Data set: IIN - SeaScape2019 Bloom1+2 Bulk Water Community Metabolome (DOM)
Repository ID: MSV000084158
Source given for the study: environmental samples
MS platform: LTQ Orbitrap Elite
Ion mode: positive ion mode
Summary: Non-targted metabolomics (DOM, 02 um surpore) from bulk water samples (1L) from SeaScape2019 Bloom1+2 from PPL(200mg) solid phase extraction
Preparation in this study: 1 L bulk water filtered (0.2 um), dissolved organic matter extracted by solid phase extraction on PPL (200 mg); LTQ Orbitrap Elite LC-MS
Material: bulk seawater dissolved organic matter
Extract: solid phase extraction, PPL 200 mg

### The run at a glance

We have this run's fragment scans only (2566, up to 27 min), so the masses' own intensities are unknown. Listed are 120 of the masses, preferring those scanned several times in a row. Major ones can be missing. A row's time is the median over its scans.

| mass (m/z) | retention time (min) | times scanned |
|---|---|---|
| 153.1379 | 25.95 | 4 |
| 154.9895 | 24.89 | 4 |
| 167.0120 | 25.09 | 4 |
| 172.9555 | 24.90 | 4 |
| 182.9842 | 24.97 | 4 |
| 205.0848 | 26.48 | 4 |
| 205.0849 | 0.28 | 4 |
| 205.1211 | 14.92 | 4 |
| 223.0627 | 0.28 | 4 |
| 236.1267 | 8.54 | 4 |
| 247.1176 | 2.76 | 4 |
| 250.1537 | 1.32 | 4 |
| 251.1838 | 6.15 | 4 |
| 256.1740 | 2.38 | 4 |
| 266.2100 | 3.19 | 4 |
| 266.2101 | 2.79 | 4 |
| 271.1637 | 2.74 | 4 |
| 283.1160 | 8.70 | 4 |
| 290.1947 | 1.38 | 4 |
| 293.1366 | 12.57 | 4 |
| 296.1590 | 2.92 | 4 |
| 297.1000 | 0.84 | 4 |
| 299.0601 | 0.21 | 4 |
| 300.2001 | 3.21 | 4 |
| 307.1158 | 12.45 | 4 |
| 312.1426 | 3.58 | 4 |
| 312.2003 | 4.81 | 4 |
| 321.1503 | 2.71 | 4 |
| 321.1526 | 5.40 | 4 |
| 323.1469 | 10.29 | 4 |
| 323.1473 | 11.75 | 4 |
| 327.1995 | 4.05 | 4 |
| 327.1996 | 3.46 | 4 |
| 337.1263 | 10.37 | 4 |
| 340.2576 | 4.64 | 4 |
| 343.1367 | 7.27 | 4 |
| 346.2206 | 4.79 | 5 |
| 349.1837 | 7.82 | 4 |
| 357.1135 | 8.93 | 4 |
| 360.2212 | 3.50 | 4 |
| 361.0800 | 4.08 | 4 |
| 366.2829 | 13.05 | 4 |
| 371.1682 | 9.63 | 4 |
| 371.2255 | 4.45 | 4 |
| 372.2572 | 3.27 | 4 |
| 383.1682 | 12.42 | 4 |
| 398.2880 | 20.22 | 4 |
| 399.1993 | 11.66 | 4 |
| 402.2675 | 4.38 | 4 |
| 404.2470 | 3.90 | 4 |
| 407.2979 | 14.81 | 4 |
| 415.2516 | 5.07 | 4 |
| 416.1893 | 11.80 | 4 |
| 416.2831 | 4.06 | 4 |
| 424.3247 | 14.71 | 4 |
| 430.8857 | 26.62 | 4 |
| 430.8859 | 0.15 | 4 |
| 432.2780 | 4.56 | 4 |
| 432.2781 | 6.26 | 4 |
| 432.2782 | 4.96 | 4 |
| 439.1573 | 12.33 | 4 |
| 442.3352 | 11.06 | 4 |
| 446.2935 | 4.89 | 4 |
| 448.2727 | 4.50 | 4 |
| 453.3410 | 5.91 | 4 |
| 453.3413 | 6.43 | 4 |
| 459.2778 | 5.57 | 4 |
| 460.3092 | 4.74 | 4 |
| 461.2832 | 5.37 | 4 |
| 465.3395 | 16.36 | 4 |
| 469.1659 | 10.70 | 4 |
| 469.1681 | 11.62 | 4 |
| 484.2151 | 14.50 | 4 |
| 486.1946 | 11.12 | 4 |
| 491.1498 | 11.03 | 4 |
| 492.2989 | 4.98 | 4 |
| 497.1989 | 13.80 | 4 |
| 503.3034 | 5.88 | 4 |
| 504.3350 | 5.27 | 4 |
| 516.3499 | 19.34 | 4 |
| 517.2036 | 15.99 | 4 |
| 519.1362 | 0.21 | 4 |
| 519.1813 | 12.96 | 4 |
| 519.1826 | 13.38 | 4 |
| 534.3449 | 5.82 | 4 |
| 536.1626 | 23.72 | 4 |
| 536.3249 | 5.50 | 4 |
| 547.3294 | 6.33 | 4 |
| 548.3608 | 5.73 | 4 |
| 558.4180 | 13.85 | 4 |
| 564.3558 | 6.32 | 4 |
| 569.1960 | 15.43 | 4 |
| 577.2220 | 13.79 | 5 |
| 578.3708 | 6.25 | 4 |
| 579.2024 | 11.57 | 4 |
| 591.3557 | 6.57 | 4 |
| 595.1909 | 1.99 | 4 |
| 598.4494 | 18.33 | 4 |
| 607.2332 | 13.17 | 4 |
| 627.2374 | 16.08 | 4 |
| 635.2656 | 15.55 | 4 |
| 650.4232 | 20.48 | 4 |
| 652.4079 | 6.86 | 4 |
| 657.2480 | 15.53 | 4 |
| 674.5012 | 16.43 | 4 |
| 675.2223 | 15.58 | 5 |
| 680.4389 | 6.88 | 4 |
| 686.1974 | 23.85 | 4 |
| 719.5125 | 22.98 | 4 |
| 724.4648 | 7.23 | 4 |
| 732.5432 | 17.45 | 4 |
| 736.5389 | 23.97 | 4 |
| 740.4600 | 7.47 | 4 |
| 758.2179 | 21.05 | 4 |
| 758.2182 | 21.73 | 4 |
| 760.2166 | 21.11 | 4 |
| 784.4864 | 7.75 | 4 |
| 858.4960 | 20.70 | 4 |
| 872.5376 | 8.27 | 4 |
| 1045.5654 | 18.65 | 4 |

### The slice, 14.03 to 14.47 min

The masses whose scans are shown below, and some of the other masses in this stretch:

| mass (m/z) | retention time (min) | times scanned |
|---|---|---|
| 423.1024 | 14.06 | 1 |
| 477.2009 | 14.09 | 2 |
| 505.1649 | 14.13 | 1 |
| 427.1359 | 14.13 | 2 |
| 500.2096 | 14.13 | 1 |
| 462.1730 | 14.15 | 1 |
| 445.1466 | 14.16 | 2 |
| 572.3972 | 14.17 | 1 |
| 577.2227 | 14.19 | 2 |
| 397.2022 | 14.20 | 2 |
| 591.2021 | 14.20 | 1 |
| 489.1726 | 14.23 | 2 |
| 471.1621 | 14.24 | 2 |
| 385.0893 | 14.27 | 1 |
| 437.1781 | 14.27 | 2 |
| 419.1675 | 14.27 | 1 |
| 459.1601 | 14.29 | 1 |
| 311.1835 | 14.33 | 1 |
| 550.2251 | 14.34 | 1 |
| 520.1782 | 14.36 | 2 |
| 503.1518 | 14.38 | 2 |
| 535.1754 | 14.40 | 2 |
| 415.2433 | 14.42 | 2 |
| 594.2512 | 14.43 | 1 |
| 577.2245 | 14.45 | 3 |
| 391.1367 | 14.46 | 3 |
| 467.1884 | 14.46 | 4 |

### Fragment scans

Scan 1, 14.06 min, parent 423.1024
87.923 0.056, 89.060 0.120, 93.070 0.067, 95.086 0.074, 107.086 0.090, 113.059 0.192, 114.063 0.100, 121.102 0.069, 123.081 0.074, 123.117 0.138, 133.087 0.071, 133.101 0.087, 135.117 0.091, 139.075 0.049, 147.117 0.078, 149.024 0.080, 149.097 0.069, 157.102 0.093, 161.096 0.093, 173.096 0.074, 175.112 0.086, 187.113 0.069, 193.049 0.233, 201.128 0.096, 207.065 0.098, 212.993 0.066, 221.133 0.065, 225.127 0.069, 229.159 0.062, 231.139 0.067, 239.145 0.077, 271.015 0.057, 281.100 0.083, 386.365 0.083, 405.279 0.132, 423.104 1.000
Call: Tentative composition C21H20NaO8+. (p = 0.57).
Peak assignments:
- 423.104 C21H20NaO8+ (precursor)
- 281.100 C14H17O6+
- 225.127 C16H17O+
- 207.065 C11H11O4+
- 193.049 C10H9O4+
- 175.112 C12H15O+
- 173.096 C12H13O+
- 161.096 C11H13O+
- 149.024 C8H5O3+
- 147.117 C11H15+
- 139.075 C8H11O2+
- 135.117 C10H15+
- 133.101 C10H13+
- 123.117 C9H15+
- 123.081 C8H11O+
- 121.102 C9H13+
- 113.059 C6H9O2+
- 107.086 C8H11+
- 95.086 C7H11+
- 93.070 C7H9+
- 89.060 C4H9O2+

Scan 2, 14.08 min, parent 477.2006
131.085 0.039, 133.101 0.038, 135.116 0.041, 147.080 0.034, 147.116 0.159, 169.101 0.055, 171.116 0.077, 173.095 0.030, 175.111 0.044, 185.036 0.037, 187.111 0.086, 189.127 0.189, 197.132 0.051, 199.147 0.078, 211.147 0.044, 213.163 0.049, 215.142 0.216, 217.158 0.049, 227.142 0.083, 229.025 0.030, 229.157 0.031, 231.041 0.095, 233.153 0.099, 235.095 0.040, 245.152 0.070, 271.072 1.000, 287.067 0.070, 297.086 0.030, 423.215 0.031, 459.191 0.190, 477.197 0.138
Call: Mass differences fit H2O to 459.191. Ranked ion formulas (unconfirmed): C25H34O7P+ 0.77. If right, neutral C25H33O7P, [M+H]+. Assuming C25H34O7P+: assigned ions: 459.191 C25H32O6P+, 287.067 C12H16O6P+, 271.072 C12H16O5P+, 245.152 C16H21O2+, 233.153 C15H21O2+, 231.041 C9H12O5P+, 227.142 C16H19O+, 217.158 C15H21O+, 215.142 C15H19O+, 213.163 C16H21+, 211.147 C16H19+, 199.147 C15H19+, 197.132 C15H17+, 189.127 C13H17O+, 187.111 C13H15O+, 175.111 C12H15O+, 171.116 C13H15+, 169.101 C13H13+, 147.116 C11H15+, 135.116 C10H15+. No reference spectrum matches.

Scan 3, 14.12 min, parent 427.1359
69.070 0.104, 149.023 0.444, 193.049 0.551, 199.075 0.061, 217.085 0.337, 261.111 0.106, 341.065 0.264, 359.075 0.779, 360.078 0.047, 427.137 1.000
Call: Likely formula C23H22O8 ([M+H]+, ion C23H23O8+). (p = 0.82).
Peak assignments:
- 427.137 C23H23O8+ (precursor)
- 359.075 C18H15O8+ (loss of C5H8)
- 341.065 C18H13O7+ (loss of C5H10O)
- 261.111 C15H17O4+
- 217.085 C13H13O3+
- 199.075 C13H11O2+
- 193.049 C10H9O4+
- 149.023 C8H5O3+
- 69.070 C5H9+

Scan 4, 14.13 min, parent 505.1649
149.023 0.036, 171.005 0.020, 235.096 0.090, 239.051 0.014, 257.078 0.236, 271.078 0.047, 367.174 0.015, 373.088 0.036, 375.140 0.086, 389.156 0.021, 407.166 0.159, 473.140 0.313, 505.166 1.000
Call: Likely formula C23H30O11 ([M+Na]+, ion C23H30NaO11+). (p = 0.86).
Peak assignments:
- 505.166 C23H30NaO11+ (precursor)
- 473.140 C22H26NaO10+ (loss of CH4O)
- 407.166 C19H28NaO8+ (loss of C4H2O3)
- 389.156 C19H26NaO7+
- 375.140 C18H24NaO7+
- 373.088 C17H18NaO8+
- 367.174 C19H27O7+
- 271.078 C10H16NaO7+
- 257.078 C13H14NaO4+
- 239.051 C9H12NaO6+
- 235.096 C13H15O4+
- 149.023 C8H5O3+

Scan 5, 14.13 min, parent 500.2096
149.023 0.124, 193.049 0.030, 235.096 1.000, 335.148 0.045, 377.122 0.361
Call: Appears at about the same time as scan 4, and the two masses fit one molecule, C23H30O11, as [M+Na]+ there and [M+NH4]+ here. The ion is then C23H34NO11+.
Peak assignments:
- 335.148 C18H23O6+
- 235.096 C13H15O4+
- 149.023 C8H5O3+

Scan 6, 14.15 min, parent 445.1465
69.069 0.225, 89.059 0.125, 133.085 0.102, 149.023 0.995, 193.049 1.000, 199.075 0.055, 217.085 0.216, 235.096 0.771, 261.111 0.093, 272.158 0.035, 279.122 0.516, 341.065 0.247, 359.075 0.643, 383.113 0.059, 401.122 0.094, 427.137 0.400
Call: The ion is C23H25O9+. (p = 0.99).
Peak assignments:
- 427.137 C23H23O8+ (loss of H2O)
- 401.122 C21H21O8+ (loss of C2H4O)
- 359.075 C18H15O8+ (loss of C5H10O)
- 341.065 C18H13O7+
- 279.122 C15H19O5+
- 261.111 C15H17O4+
- 235.096 C13H15O4+
- 217.085 C13H13O3+
- 199.075 C13H11O2+
- 193.049 C10H9O4+
- 149.023 C8H5O3+
- 133.085 C6H13O3+
- 89.059 C4H9O2+
- 69.069 C5H9+

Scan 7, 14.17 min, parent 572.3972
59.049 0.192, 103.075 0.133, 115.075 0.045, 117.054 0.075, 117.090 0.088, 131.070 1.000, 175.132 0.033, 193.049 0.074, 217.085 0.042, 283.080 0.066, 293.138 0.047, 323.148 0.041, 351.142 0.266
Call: Tentative composition C27H58NO11+. (p = 0.51).
Peak assignments:
- 293.138 C16H21O5+
- 217.085 C13H13O3+
- 193.049 C10H9O4+
- 131.070 C6H11O3+
- 117.090 C6H13O2+
- 117.054 C5H9O3+
- 115.075 C6H11O2+
- 103.075 C5H11O2+
- 59.049 C3H7O+

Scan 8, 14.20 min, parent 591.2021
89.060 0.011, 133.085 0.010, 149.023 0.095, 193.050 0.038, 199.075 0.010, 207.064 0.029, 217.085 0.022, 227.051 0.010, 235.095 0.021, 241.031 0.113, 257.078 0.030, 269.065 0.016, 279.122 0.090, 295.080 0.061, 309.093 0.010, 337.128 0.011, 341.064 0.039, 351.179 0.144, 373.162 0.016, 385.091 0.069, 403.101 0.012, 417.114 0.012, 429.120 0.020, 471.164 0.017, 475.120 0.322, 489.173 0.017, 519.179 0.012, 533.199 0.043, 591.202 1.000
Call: Tentative composition C29H35O13+. This ion alone may not settle the call. (p = 0.62).
Peak assignments:
- 591.202 C29H35O13+ (precursor)
- 533.199 C27H33O11+ (loss of C2H2O2)
- 489.173 C25H29O10+
- 471.164 C25H27O9+
- 385.091 C20H17O8+
- 351.179 C19H27O6+
- 341.064 C18H13O7+
- 295.080 C14H15O7+
- 279.122 C15H19O5+
- 269.065 C12H13O7+
- 235.095 C13H15O4+
- 217.085 C13H13O3+
- 207.064 C11H11O4+
- 193.050 C10H9O4+
- 149.023 C8H5O3+

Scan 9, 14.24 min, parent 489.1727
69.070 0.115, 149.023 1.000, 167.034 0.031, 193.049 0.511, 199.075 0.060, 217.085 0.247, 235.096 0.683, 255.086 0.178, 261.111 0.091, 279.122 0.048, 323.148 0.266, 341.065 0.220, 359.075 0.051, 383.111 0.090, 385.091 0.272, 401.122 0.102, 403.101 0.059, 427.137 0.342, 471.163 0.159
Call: The ion is C25H29O10+. (p = 0.93).
Peak assignments:
- 471.163 C25H27O9+ (loss of H2O)
- 427.137 C23H23O8+ (loss of C2H6O2)
- 403.101 C20H19O9+ (loss of C5H10O)
- 401.122 C21H21O8+ (loss of C4H8O2)
- 385.091 C20H17O8+
- 383.111 C21H19O7+
- 359.075 C18H15O8+
- 341.065 C18H13O7+
- 323.148 C17H23O6+
- 279.122 C15H19O5+
- 261.111 C15H17O4+
- 255.086 C12H15O6+
- 235.096 C13H15O4+
- 217.085 C13H13O3+
- 199.075 C13H11O2+
- 193.049 C10H9O4+
- 149.023 C8H5O3+
- 69.070 C5H9+

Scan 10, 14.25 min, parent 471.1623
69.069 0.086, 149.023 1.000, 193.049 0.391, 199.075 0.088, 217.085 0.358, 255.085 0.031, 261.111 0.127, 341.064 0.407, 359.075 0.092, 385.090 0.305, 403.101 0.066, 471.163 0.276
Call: Tentative composition C25H27O9+. This ion alone may not settle the call. (p = 0.83).
Peak assignments:
- 471.163 C25H27O9+ (precursor)
- 403.101 C20H19O9+ (loss of C5H8)
- 385.090 C20H17O8+ (loss of C5H10O)
- 359.075 C18H15O8+
- 341.064 C18H13O7+
- 261.111 C15H17O4+
- 217.085 C13H13O3+
- 199.075 C13H11O2+
- 193.049 C10H9O4+
- 149.023 C8H5O3+
- 69.069 C5H9+

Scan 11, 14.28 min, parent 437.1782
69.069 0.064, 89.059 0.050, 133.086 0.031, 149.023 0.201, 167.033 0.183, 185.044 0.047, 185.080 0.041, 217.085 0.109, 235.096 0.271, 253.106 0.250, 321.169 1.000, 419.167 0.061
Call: Tentative composition C22H29O9+. (p = 0.87).
Peak assignments:
- 321.169 C18H25O5+
- 253.106 C13H17O5+
- 235.096 C13H15O4+
- 217.085 C13H13O3+
- 185.080 C9H13O4+
- 185.044 C8H9O5+
- 167.033 C8H7O4+
- 149.023 C8H5O3+
- 89.059 C4H9O2+
- 69.069 C5H9+

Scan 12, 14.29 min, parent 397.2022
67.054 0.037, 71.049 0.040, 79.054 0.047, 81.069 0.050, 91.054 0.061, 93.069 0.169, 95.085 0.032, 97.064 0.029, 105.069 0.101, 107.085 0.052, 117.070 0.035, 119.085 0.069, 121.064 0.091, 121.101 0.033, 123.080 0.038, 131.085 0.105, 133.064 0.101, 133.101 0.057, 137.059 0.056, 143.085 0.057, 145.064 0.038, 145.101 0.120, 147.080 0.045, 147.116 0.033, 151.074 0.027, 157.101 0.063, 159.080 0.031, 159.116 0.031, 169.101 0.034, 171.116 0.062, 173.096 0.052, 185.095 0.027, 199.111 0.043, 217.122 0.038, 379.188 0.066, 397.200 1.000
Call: Ranked ion formulas (unconfirmed): C21H33O5S+ 0.77; C24H30ClN2O+ 0.17. Assuming C21H33O5S+: assigned product ions: 217.122 C14H17O2+, 199.111 C14H15O+, 185.095 C13H13O+, 173.096 C12H13O+, 171.116 C13H15+, 169.101 C13H13+, 159.116 C12H15+, 159.080 C11H11O+, 157.101 C12H13+, 151.074 C9H11O2+, 147.116 C11H15+, 147.080 C10H11O+, 145.101 C11H13+, 145.064 C10H9O+, 143.085 C11H11+, 137.059 C8H9O2+, 133.101 C10H13+, 133.064 C9H9O+, 131.085 C10H11+, 123.080 C8H11O+, 121.101 C9H13+, 121.064 C8H9O+, 119.085 C9H11+, 117.070 C9H9+, 107.085 C8H11+, 105.069 C8H9+, 97.064 C6H9O+, 95.085 C7H11+, 93.069 C7H9+, 91.054 C7H7+, 81.069 C6H9+, 79.054 C6H7+, 71.049 C4H7O+, 67.054 C5H7+. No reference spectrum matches.

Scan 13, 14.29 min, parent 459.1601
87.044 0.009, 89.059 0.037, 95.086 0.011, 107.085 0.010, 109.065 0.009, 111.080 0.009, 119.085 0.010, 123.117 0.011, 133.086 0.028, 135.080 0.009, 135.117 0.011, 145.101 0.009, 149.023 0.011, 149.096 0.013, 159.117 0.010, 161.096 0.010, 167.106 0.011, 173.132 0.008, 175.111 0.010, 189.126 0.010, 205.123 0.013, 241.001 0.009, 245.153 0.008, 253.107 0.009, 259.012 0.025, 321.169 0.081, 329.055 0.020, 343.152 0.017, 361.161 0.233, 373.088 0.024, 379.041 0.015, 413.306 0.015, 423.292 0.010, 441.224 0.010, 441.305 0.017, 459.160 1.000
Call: Likely formula C22H28O9 ([M+Na]+, ion C22H28NaO9+). (p = 0.79).
Peak assignments:
- 459.160 C22H28NaO9+ (precursor)
- 373.088 C17H18NaO8+ (loss of C5H10O)
- 361.161 C18H26NaO6+ (loss of C4H2O3)
- 343.152 C20H23O5+
- 321.169 C18H25O5+
- 189.126 C13H17O+
- 175.111 C12H15O+
- 167.106 C10H15O2+
- 161.096 C11H13O+
- 159.117 C12H15+
- 149.096 C10H13O+
- 149.023 C8H5O3+
- 145.101 C11H13+
- 135.117 C10H15+
- 133.086 C6H13O3+
- 123.117 C9H15+
- 119.085 C9H11+
- 107.085 C8H11+
- 95.086 C7H11+
- 89.059 C4H9O2+
- 87.044 C4H7O2+
Chance of each structure for C22H28O9 [M+Na]+:
- 15% CC(C)(CO)COC(=O)c1ccc(C(=O)OCC(C)(C)COC(=O)C=CC(=O)O)cc1 (in silico)
- 85% none of these

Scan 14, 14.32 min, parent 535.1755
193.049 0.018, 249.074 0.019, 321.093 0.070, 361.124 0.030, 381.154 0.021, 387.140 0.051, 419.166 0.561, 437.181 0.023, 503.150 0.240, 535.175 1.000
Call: Likely formula C24H32O12 ([M+Na]+, ion C24H32NaO12+). (p = 0.95).
Peak assignments:
- 535.175 C24H32NaO12+ (precursor)
- 503.150 C23H28NaO11+ (loss of CH4O)
- 419.166 C20H28NaO8+
- 387.140 C19H24NaO7+
- 361.124 C17H22NaO7+
- 321.093 C14H18NaO7+

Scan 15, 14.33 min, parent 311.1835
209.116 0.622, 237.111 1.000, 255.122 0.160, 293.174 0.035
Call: Likely formula C17H26O5 ([M+H]+, ion C17H27O5+). (p = 0.83).
Peak assignments:
- 255.122 C13H19O5+ (loss of C4H8)
- 237.111 C13H17O4+ (loss of C4H10O)
- 209.116 C12H17O3+

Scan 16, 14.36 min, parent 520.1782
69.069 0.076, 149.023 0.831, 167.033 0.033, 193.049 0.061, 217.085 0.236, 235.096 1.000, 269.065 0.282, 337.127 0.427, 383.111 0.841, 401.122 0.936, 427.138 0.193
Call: Likely formula C25H26O11 ([M+NH4]+, ion C25H30NO11+). (p = 0.99).
Peak assignments:
- 427.138 C23H23O8+ (loss of C2H7NO3)
- 401.122 C21H21O8+
- 383.111 C21H19O7+
- 337.127 C17H21O7+
- 269.065 C12H13O7+
- 235.096 C13H15O4+
- 217.085 C13H13O3+
- 193.049 C10H9O4+
- 149.023 C8H5O3+
- 69.069 C5H9+

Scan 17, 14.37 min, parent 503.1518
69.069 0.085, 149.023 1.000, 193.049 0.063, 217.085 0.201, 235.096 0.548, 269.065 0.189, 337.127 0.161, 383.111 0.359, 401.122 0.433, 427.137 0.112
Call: Appears at about the same time as scan 16, and the two masses fit one molecule, C25H26O11, as [M+NH4]+ there and [M+H]+ here. So this ion is probably C25H27O11+.
Peak assignments:
- 427.137 C23H23O8+ (loss of C2H4O3)
- 401.122 C21H21O8+
- 383.111 C21H19O7+
- 337.127 C17H21O7+
- 269.065 C12H13O7+
- 235.096 C13H15O4+
- 217.085 C13H13O3+
- 193.049 C10H9O4+
- 149.023 C8H5O3+
- 69.069 C5H9+

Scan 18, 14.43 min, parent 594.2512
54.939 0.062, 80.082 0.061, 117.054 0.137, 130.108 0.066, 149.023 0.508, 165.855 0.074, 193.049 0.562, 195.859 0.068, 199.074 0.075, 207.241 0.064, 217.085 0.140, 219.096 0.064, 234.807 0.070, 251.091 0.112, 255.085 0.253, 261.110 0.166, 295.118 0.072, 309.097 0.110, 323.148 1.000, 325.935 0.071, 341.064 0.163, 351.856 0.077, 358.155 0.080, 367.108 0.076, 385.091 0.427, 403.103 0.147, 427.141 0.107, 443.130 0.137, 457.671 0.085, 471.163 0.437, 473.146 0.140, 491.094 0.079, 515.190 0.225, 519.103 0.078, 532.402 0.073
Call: Tentative composition C29H40NO12+. This ion alone may not settle the call. (p = 0.79).
Peak assignments:
- 515.190 C27H31O10+
- 323.148 C17H23O6+
- 261.110 C15H17O4+
- 255.085 C12H15O6+
- 251.091 C13H15O5+
- 217.085 C13H13O3+
- 199.074 C13H11O2+
- 193.049 C10H9O4+
- 149.023 C8H5O3+
- 117.054 C5H9O3+

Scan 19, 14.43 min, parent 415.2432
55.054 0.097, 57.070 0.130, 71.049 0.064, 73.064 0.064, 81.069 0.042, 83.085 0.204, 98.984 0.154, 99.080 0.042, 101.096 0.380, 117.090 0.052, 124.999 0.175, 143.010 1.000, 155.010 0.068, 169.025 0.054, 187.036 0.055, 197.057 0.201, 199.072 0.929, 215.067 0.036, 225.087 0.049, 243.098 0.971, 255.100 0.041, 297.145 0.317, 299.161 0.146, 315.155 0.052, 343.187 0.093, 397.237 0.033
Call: Likely formula C18H39O8P ([M+H]+, ion C18H40O8P+). (p = 0.98). Likely class: Organic phosphoric acids and derivatives.
Peak assignments:
- 343.187 C14H32O7P+ (loss of C4H8O)
- 315.155 C12H28O7P+
- 299.161 C12H28O6P+
- 297.145 C12H26O6P+
- 243.098 C8H20O6P+
- 225.087 C8H18O5P+
- 199.072 C6H16O5P+
- 197.057 C6H14O5P+
- 187.036 C4H12O6P+
- 169.025 C4H10O5P+
- 155.010 C3H8O5P+
- 143.010 C2H8O5P+
- 124.999 C2H6O4P+
- 117.090 C6H13O2+
- 101.096 C6H13O+
- 99.080 C6H11O+
- 98.984 H4O4P+
- 83.085 C6H11+
- 81.069 C6H9+
- 73.064 C4H9O+
- 71.049 C4H7O+
- 57.070 C4H9+
- 55.054 C4H7+

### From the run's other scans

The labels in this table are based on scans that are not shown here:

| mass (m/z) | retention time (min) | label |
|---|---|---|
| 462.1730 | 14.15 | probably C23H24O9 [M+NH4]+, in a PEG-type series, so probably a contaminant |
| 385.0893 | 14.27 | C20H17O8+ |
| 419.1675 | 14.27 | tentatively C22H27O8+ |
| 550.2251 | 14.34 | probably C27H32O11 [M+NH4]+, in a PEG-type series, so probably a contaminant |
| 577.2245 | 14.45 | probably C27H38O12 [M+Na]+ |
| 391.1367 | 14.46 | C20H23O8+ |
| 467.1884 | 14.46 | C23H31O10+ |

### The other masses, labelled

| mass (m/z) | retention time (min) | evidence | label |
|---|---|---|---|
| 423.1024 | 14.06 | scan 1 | tentatively C21H20NaO8+ |
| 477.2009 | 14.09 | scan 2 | unlabelled |
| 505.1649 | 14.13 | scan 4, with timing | probably [M+Na]+ of the molecule that gives 500.2096 (C23H30O11) |
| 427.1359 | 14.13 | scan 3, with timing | probably [M+H-H2O]+ of the molecule that gives 462.1730 (C23H24O9), in a PEG-type series, so probably a contaminant |
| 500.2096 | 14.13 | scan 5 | probably C23H30O11 [M+NH4]+ |
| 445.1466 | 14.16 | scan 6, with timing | probably [M+H]+ of the molecule that gives 462.1730 (C23H24O9), in a PEG-type series, so probably a contaminant |
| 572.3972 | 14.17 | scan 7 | tentatively C27H58NO11+ |
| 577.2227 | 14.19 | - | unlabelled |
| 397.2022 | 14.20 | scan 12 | unlabelled |
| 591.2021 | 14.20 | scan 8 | tentatively C29H35O13+ |
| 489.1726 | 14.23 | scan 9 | C25H29O10+ |
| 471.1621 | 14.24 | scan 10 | tentatively C25H27O9+ |
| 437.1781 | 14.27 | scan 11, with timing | probably [M+H]+ of the molecule that gives 459.1601 (C22H28O9) |
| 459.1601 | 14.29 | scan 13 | probably C22H28O9 [M+Na]+ |
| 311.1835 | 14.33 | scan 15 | probably C17H26O5 [M+H]+ |
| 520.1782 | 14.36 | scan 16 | probably C25H26O11 [M+NH4]+ |
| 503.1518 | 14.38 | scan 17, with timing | probably [M+H]+ of the molecule that gives 520.1782 (C25H26O11) |
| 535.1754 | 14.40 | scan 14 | probably C24H32O12 [M+Na]+ |
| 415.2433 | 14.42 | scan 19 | probably C18H39O8P [M+H]+ |
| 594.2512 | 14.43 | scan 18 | tentatively C29H40NO12+, in a PEG-type series, so probably a contaminant |

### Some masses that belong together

- At 14.13 min, 2 masses probably come from one molecule, C23H30O11: 500.2096 [M+NH4]+ and 505.1649 [M+Na]+.
- At 14.15 min, 3 masses probably come from one molecule, C23H24O9, in a PEG-type series, so probably a contaminant: 462.1730 [M+NH4]+, 445.1466 [M+H]+ and 427.1359 [M+H-H2O]+.
- At 14.29 min, 2 masses probably come from one molecule, C22H28O9: 459.1601 [M+Na]+ and 437.1781 [M+H]+.
- At 14.36 min, 2 masses probably come from one molecule, C25H26O11: 520.1782 [M+NH4]+ and 503.1518 [M+H]+.